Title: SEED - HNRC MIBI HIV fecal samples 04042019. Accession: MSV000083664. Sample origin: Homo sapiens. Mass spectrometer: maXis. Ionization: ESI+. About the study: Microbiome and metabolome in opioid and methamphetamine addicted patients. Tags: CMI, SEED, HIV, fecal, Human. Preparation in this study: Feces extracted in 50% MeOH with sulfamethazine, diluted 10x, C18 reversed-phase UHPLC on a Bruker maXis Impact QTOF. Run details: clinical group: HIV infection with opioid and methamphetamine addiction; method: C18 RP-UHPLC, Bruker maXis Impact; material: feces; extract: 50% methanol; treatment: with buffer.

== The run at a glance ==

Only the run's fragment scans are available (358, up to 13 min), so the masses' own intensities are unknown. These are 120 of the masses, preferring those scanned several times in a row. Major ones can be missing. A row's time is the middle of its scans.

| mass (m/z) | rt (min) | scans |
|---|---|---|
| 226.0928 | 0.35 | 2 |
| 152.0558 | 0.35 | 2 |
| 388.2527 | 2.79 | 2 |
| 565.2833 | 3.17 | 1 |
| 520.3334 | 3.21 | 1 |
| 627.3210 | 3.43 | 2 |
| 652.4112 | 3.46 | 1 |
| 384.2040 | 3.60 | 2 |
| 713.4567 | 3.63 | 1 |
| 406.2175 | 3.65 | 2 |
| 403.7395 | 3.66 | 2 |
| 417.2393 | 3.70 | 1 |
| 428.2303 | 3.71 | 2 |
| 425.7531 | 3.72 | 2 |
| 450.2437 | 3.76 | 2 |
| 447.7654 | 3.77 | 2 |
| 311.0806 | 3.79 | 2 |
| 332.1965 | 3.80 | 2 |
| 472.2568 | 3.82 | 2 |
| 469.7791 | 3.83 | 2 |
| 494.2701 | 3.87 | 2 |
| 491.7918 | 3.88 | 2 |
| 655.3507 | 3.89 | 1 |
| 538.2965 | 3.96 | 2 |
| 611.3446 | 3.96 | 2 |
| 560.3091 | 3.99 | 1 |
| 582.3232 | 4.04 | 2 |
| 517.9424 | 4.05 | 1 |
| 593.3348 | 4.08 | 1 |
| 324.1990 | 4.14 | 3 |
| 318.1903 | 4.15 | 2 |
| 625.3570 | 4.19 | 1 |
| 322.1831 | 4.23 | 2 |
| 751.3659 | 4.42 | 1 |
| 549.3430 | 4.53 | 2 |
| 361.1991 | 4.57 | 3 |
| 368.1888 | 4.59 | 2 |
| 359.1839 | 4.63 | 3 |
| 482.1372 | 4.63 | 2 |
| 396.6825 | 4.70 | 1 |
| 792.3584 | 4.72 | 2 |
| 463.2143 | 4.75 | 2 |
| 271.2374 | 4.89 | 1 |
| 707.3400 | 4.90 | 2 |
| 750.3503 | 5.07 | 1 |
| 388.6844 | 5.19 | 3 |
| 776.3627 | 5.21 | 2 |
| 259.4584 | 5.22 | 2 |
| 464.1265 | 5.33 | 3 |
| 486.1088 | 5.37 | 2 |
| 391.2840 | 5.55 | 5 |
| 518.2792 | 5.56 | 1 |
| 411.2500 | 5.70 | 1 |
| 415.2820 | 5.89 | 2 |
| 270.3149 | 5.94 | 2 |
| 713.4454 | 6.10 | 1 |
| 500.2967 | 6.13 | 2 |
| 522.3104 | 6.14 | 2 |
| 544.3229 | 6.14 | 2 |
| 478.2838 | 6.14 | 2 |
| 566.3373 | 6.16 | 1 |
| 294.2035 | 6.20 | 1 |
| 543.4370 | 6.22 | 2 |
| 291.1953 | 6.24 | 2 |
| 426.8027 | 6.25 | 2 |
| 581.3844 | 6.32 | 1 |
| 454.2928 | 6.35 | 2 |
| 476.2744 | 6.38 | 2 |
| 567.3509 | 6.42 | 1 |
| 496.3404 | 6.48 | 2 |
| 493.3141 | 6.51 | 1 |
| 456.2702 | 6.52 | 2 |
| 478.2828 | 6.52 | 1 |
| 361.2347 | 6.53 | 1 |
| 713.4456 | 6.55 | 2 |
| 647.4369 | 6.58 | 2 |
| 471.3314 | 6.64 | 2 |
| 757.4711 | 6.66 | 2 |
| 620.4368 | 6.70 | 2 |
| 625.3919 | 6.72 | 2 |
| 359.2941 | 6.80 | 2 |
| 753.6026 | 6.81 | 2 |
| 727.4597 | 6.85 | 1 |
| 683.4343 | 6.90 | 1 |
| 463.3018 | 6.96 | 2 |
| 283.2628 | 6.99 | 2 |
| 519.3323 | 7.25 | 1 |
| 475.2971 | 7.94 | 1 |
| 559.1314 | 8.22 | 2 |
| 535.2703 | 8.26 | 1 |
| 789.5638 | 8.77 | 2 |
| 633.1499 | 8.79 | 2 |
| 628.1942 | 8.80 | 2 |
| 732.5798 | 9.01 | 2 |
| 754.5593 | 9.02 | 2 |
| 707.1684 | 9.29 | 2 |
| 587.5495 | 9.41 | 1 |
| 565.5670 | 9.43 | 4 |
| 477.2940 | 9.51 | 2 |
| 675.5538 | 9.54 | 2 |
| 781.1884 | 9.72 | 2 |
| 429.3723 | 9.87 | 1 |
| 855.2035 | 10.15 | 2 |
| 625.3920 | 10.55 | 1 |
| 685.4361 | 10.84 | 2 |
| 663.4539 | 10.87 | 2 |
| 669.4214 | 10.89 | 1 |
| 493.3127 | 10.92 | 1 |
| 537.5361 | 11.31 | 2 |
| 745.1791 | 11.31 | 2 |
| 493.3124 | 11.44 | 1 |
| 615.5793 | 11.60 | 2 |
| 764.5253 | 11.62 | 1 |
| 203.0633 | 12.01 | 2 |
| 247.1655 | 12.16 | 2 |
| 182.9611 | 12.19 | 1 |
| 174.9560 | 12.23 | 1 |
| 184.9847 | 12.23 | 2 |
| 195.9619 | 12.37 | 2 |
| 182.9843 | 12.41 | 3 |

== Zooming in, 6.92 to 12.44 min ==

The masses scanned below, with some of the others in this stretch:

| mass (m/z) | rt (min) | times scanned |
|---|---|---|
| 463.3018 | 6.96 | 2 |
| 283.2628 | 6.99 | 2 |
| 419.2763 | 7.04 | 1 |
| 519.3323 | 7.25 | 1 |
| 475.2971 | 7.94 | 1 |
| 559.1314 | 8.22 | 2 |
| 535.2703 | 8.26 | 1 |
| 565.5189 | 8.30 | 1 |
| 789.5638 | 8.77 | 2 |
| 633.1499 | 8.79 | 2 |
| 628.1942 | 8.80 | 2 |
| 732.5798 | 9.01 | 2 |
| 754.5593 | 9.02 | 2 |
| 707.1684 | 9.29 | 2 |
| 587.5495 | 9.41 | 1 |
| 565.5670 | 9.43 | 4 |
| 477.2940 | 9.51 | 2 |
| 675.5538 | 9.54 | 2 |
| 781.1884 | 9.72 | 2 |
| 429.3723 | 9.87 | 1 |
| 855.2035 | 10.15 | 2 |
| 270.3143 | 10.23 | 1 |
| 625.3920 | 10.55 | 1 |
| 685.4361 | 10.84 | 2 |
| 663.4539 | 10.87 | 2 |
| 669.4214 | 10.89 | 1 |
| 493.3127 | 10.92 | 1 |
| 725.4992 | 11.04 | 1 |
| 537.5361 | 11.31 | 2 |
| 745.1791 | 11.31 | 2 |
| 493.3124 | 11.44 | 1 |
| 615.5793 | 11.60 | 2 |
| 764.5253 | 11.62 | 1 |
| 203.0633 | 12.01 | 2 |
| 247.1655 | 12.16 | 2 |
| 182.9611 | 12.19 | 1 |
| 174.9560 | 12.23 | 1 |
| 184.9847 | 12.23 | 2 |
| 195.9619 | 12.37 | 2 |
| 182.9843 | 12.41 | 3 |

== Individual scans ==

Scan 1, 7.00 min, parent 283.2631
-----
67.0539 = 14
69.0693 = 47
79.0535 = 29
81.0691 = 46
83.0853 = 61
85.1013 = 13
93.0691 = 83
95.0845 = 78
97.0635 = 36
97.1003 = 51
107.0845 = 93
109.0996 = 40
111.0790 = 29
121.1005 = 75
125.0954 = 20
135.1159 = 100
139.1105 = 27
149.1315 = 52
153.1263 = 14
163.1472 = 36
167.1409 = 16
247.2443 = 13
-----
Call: Ion C18H35O2+, likely [M+H]+ of C18H34O2; structure open. Confidence 0.86. Likely class: Fatty Acyls.
Assigned peaks:
- 153.1263: C10H17O+
- 149.1315: C11H17+
- 139.1105: C9H15O+
- 135.1159: C10H15+
- 125.0954: C8H13O+
- 121.1005: C9H13+
- 111.0790: C7H11O+
- 109.0996: C8H13+
- 107.0845: C8H11+
- 97.1003: C7H13+
- 97.0635: C6H9O+
- 95.0845: C7H11+
- 93.0691: C7H9+
- 85.1013: C6H13+
- 83.0853: C6H11+
- 81.0691: C6H9+
- 79.0535: C6H7+
- 69.0693: C5H9+
- 67.0539: C5H7+

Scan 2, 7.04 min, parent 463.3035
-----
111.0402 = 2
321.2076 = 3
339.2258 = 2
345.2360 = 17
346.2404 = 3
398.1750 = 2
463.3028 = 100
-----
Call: Tentative composition C25H44NaO6+. A better scan would help confirm this.

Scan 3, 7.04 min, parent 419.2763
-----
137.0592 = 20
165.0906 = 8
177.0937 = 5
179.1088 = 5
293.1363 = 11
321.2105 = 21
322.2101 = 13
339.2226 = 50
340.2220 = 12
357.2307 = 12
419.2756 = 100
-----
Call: Tentative composition C23H40NaO5+. A better scan would help confirm this.

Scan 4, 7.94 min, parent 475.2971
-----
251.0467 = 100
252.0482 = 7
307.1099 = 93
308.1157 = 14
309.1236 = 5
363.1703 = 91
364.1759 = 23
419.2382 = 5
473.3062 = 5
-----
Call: Ion C28H44O4P+, likely [M+H]+ of C28H43O4P; structure open.

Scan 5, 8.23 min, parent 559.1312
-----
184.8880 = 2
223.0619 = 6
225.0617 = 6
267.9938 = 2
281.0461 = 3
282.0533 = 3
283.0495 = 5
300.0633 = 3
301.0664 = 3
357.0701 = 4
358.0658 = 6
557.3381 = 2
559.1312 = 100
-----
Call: Likely siloxane background ion. A better scan would help confirm this. Confidence 0.93.

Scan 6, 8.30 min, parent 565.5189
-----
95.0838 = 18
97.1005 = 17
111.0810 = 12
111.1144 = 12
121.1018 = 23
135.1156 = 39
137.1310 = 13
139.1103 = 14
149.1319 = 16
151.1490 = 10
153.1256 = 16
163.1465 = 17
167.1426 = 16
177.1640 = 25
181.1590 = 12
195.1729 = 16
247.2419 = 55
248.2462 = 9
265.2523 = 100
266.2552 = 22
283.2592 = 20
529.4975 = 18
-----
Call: Ion formula C36H69O4+; adduct and structure open. A better scan would help confirm this.

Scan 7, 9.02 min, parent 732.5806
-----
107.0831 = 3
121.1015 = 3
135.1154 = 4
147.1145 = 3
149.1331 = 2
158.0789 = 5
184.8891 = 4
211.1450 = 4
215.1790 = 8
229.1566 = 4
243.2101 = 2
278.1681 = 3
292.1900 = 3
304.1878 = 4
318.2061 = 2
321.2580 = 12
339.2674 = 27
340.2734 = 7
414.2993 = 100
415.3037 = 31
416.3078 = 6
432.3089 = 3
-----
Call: Ion C44H78NO7+, likely [M+H]+ of C44H77NO7; structure open. Confidence 0.88.
Chance of each structure for C44H77NO7 [M+H]+:
- CCCCCCC(O)CCCCCCCCCCC(=O)OC1CCC2(C)C(CCC3C2CC(O)C2(C)C(C(C)CCC(=O)NCC(=O)O)CCC32)C1 (in silico) 0.17
- CCCCCCCCCCCCCCCC(O)CC(=O)OC1CCC2(C)C(CCC3C2CC(O)C2(C)C(C(C)CCC(=O)NCC(=O)O)CCC32)C1 (in silico) 0.04
- not listed 0.79
Assigned peaks:
- 414.2993: C26H40NO3+
- 339.2674: C24H35O+
- 215.1790: C16H23+
- 135.1154: C10H15+

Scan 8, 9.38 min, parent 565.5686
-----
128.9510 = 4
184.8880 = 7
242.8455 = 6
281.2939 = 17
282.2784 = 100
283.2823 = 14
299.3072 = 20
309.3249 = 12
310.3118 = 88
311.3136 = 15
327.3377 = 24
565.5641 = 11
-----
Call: Tentative composition C36H73N2O2+. This spectrum alone may not be enough to confirm it.

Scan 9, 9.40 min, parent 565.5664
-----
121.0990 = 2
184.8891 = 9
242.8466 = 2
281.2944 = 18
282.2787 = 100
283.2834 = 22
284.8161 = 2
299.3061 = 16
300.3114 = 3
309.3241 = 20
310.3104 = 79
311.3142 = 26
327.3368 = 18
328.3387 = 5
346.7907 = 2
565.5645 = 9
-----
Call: Tentative composition C36H73N2O2+. This spectrum alone may not be enough to confirm it.

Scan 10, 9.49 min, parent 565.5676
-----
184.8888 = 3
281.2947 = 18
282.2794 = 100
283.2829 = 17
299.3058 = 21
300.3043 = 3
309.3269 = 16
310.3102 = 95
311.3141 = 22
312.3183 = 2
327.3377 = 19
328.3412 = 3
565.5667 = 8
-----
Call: Tentative composition C36H73N2O2+. This spectrum alone may not be enough to confirm it.

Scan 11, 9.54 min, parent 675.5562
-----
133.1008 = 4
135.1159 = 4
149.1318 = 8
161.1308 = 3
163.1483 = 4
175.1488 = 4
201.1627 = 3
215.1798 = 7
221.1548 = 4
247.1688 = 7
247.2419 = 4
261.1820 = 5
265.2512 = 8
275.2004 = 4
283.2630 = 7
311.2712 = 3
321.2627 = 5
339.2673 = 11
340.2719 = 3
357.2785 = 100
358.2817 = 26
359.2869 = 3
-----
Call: Tentative composition C42H75O6+. A better scan would help confirm this.

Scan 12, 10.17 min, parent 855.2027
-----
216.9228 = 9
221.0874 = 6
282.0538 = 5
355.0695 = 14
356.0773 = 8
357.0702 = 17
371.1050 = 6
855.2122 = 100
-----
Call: Likely siloxane background ion. A better scan would help confirm this. Confidence 0.92.

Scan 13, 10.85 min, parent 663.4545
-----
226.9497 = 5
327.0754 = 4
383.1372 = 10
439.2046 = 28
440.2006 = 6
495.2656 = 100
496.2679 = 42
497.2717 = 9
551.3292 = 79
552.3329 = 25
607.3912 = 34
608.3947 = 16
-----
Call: Ion formula C42H64O4P+; adduct and structure open. A better scan would help confirm this.

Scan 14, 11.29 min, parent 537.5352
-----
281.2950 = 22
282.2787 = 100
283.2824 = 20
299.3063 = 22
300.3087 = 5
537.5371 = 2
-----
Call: Ion formula C34H69N2O2+; adduct and structure open. A better scan would help confirm this.

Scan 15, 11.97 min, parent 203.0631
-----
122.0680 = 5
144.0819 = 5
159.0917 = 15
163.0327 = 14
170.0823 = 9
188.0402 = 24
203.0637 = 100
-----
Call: Tentative composition C11H11N2S+. A better scan would help confirm this.

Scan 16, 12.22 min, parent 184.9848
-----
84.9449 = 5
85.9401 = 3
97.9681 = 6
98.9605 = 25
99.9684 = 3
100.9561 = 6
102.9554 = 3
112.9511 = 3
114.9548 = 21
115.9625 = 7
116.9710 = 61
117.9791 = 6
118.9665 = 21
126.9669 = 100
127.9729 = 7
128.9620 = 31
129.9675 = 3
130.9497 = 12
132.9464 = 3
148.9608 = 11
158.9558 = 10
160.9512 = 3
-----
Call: Likely inorganic or metal-containing ion. Confidence 0.80.

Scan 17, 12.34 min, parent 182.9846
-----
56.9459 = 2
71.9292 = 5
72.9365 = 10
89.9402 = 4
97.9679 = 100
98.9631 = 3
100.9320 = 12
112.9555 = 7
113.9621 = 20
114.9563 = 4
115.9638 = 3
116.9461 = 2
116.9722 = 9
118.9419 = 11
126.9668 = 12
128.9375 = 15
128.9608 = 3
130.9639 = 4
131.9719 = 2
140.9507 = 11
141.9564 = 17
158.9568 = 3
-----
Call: Likely inorganic or metal-containing ion. Confidence 0.80.

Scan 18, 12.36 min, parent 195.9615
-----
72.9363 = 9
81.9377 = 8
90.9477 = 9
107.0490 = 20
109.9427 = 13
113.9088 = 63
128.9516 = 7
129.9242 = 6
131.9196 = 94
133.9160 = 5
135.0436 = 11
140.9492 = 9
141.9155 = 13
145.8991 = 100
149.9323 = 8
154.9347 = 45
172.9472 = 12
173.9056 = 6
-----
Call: Likely inorganic or metal-containing ion. Confidence 0.80.

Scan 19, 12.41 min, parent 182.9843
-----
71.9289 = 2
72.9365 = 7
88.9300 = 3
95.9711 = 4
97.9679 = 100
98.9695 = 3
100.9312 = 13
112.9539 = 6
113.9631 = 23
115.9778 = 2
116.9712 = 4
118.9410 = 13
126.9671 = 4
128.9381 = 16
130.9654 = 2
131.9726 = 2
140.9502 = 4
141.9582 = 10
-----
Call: Likely inorganic or metal-containing ion. Confidence 0.80.

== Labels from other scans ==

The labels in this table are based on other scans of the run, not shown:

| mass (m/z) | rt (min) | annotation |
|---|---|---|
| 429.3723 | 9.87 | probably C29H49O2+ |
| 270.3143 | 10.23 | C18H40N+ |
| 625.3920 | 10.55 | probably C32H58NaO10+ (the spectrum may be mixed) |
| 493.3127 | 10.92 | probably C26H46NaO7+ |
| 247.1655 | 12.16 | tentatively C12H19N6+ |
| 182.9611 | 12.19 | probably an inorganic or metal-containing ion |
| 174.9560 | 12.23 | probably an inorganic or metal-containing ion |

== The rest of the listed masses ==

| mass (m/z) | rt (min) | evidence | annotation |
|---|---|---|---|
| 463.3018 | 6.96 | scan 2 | tentatively C25H44NaO6+ |
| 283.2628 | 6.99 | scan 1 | probably C18H34O2 [M+H]+ |
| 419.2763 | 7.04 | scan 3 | tentatively C23H40NaO5+ |
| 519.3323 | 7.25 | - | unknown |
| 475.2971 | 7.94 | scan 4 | probably C28H43O4P [M+H]+ |
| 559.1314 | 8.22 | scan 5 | probably a siloxane background ion |
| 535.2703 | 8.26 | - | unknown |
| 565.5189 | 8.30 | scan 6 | probably C36H69O4+ |
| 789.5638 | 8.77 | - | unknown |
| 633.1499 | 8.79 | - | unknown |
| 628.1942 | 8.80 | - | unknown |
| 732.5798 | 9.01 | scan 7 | probably C44H77NO7 [M+H]+ |
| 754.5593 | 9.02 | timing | probably [M+Na]+ of the molecule that gives 732.5798 (C44H77NO7) |
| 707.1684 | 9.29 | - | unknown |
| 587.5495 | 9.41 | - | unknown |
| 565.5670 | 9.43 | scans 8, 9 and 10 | tentatively C36H73N2O2+ |
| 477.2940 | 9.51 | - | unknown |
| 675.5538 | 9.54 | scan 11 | tentatively C42H75O6+ |
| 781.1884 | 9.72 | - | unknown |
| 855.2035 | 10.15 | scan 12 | probably a siloxane background ion |
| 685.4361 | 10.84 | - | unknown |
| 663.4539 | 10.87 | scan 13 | probably C42H64O4P+ |
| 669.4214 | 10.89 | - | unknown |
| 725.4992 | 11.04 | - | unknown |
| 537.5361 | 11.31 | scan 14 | probably C34H69N2O2+ |
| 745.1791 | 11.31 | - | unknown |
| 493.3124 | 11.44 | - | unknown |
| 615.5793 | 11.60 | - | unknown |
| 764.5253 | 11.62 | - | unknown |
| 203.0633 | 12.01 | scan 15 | tentatively C11H11N2S+ |
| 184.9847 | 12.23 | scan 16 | probably an inorganic or metal-containing ion |
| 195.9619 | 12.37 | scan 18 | probably an inorganic or metal-containing ion |
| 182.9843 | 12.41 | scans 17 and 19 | probably an inorganic or metal-containing ion |

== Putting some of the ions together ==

- At 9.01 min, 2 masses probably come from one molecule, C44H77NO7: 732.5798 [M+H]+ and 754.5593 [M+Na]+.